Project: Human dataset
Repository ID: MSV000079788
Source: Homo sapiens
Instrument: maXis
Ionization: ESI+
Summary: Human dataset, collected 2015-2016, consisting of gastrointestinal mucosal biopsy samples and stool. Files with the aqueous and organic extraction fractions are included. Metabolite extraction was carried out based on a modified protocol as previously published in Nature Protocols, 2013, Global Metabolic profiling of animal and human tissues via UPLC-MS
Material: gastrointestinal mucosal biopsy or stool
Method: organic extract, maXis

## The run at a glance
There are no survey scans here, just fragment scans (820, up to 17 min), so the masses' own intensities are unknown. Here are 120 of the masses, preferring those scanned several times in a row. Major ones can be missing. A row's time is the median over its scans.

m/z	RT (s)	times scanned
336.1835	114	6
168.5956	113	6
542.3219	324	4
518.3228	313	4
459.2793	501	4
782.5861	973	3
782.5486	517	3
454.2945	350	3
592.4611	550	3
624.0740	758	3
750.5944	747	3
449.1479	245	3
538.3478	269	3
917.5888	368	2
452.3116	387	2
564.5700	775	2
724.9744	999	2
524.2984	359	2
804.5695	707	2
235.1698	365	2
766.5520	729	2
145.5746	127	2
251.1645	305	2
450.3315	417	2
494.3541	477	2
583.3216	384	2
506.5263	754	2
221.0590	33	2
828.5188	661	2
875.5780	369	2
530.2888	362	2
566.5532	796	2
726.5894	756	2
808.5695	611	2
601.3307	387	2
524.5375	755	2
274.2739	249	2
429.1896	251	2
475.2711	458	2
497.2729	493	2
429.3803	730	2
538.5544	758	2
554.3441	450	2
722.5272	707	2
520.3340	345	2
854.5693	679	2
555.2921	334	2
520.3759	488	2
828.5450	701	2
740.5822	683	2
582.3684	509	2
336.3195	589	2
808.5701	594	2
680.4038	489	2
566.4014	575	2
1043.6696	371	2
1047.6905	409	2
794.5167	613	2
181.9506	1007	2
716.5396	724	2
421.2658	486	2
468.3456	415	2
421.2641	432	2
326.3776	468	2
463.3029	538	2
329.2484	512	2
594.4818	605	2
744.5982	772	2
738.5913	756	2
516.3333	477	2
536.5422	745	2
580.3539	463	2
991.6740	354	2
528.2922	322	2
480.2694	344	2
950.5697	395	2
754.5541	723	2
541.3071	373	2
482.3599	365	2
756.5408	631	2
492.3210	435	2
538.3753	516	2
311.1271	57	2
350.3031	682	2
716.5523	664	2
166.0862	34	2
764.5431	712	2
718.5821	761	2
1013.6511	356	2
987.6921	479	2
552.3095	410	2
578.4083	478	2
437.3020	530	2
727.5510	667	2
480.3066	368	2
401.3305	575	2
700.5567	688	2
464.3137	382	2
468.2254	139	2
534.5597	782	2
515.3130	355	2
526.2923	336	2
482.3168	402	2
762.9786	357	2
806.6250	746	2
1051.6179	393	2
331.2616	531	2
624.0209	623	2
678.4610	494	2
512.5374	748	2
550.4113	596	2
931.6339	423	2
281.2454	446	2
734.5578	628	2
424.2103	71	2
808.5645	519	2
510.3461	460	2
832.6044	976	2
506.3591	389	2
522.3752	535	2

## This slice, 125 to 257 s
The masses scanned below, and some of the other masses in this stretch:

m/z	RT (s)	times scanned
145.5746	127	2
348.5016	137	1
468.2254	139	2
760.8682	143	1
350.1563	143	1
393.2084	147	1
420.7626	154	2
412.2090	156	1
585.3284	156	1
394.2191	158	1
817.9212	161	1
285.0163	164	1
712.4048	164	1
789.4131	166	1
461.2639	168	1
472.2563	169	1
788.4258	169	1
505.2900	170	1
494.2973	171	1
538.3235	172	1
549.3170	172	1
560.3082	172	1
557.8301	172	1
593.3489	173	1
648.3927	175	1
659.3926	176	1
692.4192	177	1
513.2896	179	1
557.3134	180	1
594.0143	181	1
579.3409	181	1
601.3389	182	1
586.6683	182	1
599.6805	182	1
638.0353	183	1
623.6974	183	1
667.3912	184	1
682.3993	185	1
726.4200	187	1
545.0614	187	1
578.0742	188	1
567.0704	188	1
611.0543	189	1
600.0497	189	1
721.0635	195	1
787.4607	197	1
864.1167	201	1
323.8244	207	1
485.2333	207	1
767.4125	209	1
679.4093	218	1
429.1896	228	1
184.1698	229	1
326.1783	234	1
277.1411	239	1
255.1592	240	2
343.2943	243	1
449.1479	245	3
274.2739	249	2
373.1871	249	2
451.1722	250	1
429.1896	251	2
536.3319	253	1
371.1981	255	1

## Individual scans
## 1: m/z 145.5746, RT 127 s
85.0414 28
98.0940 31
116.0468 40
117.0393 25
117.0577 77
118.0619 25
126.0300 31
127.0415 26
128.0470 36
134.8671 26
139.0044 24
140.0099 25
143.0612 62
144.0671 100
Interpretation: No confident formula. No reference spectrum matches.

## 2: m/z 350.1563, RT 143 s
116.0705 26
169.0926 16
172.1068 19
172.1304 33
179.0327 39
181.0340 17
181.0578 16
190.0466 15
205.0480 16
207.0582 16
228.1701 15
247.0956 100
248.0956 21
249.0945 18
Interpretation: Fragments with one fitting formula: 116.0705 C5H10NO2+. No confident formula. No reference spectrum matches.

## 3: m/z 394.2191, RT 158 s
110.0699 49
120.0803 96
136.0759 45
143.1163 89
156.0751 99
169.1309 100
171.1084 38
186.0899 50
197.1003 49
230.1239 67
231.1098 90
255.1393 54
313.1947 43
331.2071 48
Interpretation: Fragments with one fitting formula: 120.0803 C8H10N+. Often a marker: 120.0803 (phenylalanine immonium); isomers are possible. No confident formula. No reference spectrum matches.

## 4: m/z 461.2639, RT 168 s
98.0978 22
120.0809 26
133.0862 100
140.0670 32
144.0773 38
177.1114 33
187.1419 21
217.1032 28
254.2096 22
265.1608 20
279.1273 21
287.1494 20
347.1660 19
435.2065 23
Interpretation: Fragments with one fitting formula: 120.0809 C8H10N+. Often a marker: 120.0809 (phenylalanine immonium); isomers are possible. No confident formula. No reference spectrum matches.

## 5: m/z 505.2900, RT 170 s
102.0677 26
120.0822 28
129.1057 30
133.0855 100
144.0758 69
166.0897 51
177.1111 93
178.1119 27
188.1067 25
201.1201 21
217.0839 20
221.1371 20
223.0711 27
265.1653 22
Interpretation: Fragments with one fitting formula: 144.0758 C5H10N3O2+. No confident formula. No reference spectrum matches.

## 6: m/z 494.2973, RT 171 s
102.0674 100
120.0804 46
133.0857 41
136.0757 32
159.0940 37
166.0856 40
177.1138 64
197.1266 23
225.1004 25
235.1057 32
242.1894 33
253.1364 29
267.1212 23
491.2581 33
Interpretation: Fragments with one fitting formula: 120.0804 C8H10N+. Often a marker: 120.0804 (phenylalanine immonium); isomers are possible. No confident formula. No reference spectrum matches.

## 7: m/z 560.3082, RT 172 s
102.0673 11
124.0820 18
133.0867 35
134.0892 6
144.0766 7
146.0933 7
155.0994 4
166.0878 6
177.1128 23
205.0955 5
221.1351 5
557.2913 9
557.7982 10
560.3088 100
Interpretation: Fragments with one fitting formula: 133.0867 C6H13O3+. Often a marker: 133.0867 (polyethylene glycol unit); isomers are possible. No confident formula. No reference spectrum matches.

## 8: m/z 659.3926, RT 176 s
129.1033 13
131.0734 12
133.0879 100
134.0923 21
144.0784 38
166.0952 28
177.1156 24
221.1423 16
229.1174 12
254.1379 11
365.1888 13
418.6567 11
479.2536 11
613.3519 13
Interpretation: Neutral losses: C2H6O to 613.3519. Fragments with one fitting formula: 129.1033 C6H13N2O+. No confident formula. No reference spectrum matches.

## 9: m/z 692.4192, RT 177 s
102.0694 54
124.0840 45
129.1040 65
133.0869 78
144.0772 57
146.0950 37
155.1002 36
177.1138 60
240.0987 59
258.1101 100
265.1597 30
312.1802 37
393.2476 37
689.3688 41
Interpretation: Tentative composition C42H54N5O4+. This scan alone may not settle the call. (p = 0.75).
Peak assignments: 393.2476 = C20H33N4O4+ | 312.1802 = C17H22N5O+ | 265.1597 = C19H21O+ | 258.1101 = C13H14N4O2+• | 240.0987 = C10H14N3O4+ | 144.0772 = C5H10N3O2+

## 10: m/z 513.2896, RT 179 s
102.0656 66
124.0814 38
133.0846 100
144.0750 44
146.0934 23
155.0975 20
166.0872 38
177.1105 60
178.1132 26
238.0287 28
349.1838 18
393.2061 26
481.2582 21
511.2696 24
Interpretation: Fragments with one fitting formula: 166.0872 C9H12NO2+, 102.0656 C3H8N3O+. No confident formula. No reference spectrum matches.

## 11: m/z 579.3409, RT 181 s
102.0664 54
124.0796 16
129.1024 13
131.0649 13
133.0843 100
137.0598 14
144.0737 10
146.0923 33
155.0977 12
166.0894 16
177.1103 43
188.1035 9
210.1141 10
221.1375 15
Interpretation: No confident formula. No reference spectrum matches.

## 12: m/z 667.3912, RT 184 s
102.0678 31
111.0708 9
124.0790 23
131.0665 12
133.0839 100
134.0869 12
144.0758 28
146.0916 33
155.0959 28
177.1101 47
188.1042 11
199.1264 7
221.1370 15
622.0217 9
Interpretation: Fragments with one fitting formula: 146.0916 C5H12N3O2+, 144.0758 C5H10N3O2+. No confident formula. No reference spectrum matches.

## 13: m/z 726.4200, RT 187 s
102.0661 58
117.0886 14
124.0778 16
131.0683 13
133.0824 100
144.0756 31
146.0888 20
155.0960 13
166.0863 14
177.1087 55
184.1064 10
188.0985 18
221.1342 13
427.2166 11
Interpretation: Fragments with one fitting formula: 144.0756 C5H10N3O2+. No confident formula. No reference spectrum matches.

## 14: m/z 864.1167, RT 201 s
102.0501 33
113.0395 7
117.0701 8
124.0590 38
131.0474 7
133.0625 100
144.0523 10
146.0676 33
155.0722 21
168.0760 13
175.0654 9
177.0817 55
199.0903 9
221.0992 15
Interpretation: Fragments with one fitting formula: 117.0701 C9H9+, 113.0395 C9H5+. No confident formula. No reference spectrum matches.

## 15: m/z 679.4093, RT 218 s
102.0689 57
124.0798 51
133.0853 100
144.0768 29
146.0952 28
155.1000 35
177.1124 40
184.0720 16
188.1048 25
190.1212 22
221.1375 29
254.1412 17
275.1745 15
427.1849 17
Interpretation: Tentative composition C30H63O16+. The call may need more than this one scan.

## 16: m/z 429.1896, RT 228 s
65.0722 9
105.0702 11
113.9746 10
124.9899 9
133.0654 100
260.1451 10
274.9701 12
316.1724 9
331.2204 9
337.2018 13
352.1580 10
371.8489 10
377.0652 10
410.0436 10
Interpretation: Tentative composition C24H29O7+. (p = 0.54).
Peak assignments: 133.0654 = C9H9O+ | 105.0702 = C8H9+

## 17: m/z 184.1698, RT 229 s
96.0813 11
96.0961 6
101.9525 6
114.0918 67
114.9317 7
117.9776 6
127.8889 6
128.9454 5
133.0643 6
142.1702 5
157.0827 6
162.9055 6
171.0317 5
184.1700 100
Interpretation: Likely formula C11H21NO ([M+H]+, ion C11H22NO+). (p = 0.83).
Peak assignments: 184.1700 = C11H22NO+ (precursor) | 114.0918 = C6H12NO+ | 96.0813 = C6H10N+

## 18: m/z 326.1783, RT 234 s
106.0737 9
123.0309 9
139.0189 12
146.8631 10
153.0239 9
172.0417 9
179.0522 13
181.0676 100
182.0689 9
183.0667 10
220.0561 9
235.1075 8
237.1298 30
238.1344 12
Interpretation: Tentative composition C17H28NO3S+. (p = 0.77).
Peak assignments: 237.1298 = C14H21OS+ | 181.0676 = C10H13OS+ | 179.0522 = C10H11OS+ | 172.0417 = C7H10NO2S+

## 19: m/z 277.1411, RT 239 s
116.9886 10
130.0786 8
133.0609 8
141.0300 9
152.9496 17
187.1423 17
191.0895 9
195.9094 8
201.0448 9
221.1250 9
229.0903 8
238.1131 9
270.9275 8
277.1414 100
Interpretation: Ion formula C14H22NaO4+; adduct and structure open. Another ion of the same compound would help confirm this.

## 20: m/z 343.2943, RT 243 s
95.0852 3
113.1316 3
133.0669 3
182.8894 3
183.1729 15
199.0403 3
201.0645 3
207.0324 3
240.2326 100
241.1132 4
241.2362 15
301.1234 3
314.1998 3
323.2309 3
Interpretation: Ion formula C19H39N2O3+; adduct and structure open. This scan alone may not settle the call. (p = 0.97).
Peak assignments: 240.2326 = C15H30NO+ | 183.1729 = C12H23O+

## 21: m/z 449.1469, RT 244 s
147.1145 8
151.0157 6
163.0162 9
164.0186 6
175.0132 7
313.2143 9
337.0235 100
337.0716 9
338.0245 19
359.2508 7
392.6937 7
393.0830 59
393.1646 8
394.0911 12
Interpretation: Tentative composition C19H31O8P2+. This scan alone may not settle the call. (p = 0.70).
Possible structures for C19H30O8P2 [M+H]+ (probability): 32% CC(C)(C)c1ccc(OP2(=O)OCC3(COP(=O)(O)OC3)CO2)c(C(C)(C)C)c1 | 68% not listed
Peak assignments: 394.0911 = C15H24O8P2+• | 337.0235 = C11H15O8P2+ | 163.0162 = C5H8O4P+ | 151.0157 = C4H8O4P+

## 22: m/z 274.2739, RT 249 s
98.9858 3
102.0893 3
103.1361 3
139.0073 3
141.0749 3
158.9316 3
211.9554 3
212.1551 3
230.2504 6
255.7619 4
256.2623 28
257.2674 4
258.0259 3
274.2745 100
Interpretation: Ion formula C16H36NO2+; adduct and structure open.

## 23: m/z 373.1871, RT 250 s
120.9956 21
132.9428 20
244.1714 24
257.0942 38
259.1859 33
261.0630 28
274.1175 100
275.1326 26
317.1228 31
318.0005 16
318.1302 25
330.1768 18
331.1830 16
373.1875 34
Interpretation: Likely formula C19H24N4O4 ([M+H]+, ion C19H25N4O4+). This scan alone may not settle the call. (p = 0.80).
Peak assignments: 373.1875 = C19H25N4O4+ (precursor) | 318.1302 = C15H18N4O4+• | 317.1228 = C15H17N4O4+ | 274.1175 = C14H16N3O3+ | 261.0630 = C11H9N4O4+ | 257.0942 = C17H11N3+•

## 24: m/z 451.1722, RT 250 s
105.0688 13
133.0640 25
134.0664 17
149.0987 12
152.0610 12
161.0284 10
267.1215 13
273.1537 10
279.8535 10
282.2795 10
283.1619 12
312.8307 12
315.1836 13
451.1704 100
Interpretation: Tentative composition C24H28NaO7+. Another ion of the same compound would help confirm this.

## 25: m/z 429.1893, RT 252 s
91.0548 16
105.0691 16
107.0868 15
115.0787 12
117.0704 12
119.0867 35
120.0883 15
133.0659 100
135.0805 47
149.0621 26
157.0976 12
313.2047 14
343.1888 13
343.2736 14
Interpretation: Tentative composition C24H29O7+.

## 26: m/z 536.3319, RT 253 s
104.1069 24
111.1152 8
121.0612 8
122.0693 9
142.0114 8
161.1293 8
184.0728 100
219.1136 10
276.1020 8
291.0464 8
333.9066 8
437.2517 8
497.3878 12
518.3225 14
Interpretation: Likely the lipid PC 18:1 (C26H50NO8P, [M+H]+). This scan alone may not settle the call. (p = 0.78).
Peak assignments: 518.3225 = C26H49NO7P+ | 219.1136 = C10H20O3P+ | 104.1069 = C5H14NO+

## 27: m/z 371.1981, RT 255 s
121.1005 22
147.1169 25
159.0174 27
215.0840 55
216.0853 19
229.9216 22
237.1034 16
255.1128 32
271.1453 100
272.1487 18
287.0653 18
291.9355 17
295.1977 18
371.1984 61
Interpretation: Tentative composition C21H27N2O4+. This scan alone may not settle the call.

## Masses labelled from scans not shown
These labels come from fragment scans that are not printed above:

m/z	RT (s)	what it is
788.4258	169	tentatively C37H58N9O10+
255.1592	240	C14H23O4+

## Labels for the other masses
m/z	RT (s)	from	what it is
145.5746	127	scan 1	unassigned
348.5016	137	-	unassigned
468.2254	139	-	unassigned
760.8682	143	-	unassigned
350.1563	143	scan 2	unassigned
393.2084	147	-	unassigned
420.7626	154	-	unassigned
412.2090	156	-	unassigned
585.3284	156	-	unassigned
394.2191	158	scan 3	unassigned
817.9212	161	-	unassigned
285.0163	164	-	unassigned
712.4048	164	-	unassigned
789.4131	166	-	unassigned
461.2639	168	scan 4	unassigned
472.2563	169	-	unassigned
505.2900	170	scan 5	unassigned
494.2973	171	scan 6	unassigned
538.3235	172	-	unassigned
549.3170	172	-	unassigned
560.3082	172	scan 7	unassigned
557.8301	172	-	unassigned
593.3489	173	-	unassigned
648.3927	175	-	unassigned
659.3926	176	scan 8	unassigned
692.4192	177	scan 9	tentatively C42H54N5O4+
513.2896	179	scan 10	unassigned
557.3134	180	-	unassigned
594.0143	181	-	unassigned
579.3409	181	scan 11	unassigned
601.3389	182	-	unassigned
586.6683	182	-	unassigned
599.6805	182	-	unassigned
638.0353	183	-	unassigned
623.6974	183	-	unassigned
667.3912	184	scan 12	unassigned
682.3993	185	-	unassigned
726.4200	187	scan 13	unassigned
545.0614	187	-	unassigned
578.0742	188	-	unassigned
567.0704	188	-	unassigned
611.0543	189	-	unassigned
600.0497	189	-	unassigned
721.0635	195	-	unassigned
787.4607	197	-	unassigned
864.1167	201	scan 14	unassigned
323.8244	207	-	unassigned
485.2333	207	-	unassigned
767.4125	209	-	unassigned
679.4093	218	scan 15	tentatively C30H63O16+
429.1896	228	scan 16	tentatively C24H29O7+
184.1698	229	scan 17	probably C11H21NO [M+H]+
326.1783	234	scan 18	tentatively C17H28NO3S+
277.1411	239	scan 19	probably C14H22NaO4+
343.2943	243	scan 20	probably C19H39N2O3+
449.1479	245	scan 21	tentatively C19H31O8P2+
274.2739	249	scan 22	probably C16H36NO2+
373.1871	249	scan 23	probably C19H24N4O4 [M+H]+
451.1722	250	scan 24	tentatively C24H28NaO7+
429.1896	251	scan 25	tentatively C24H29O7+
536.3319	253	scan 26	likely PC 18:1, C26H50NO8P [M+H]+
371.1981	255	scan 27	tentatively C21H27N2O4+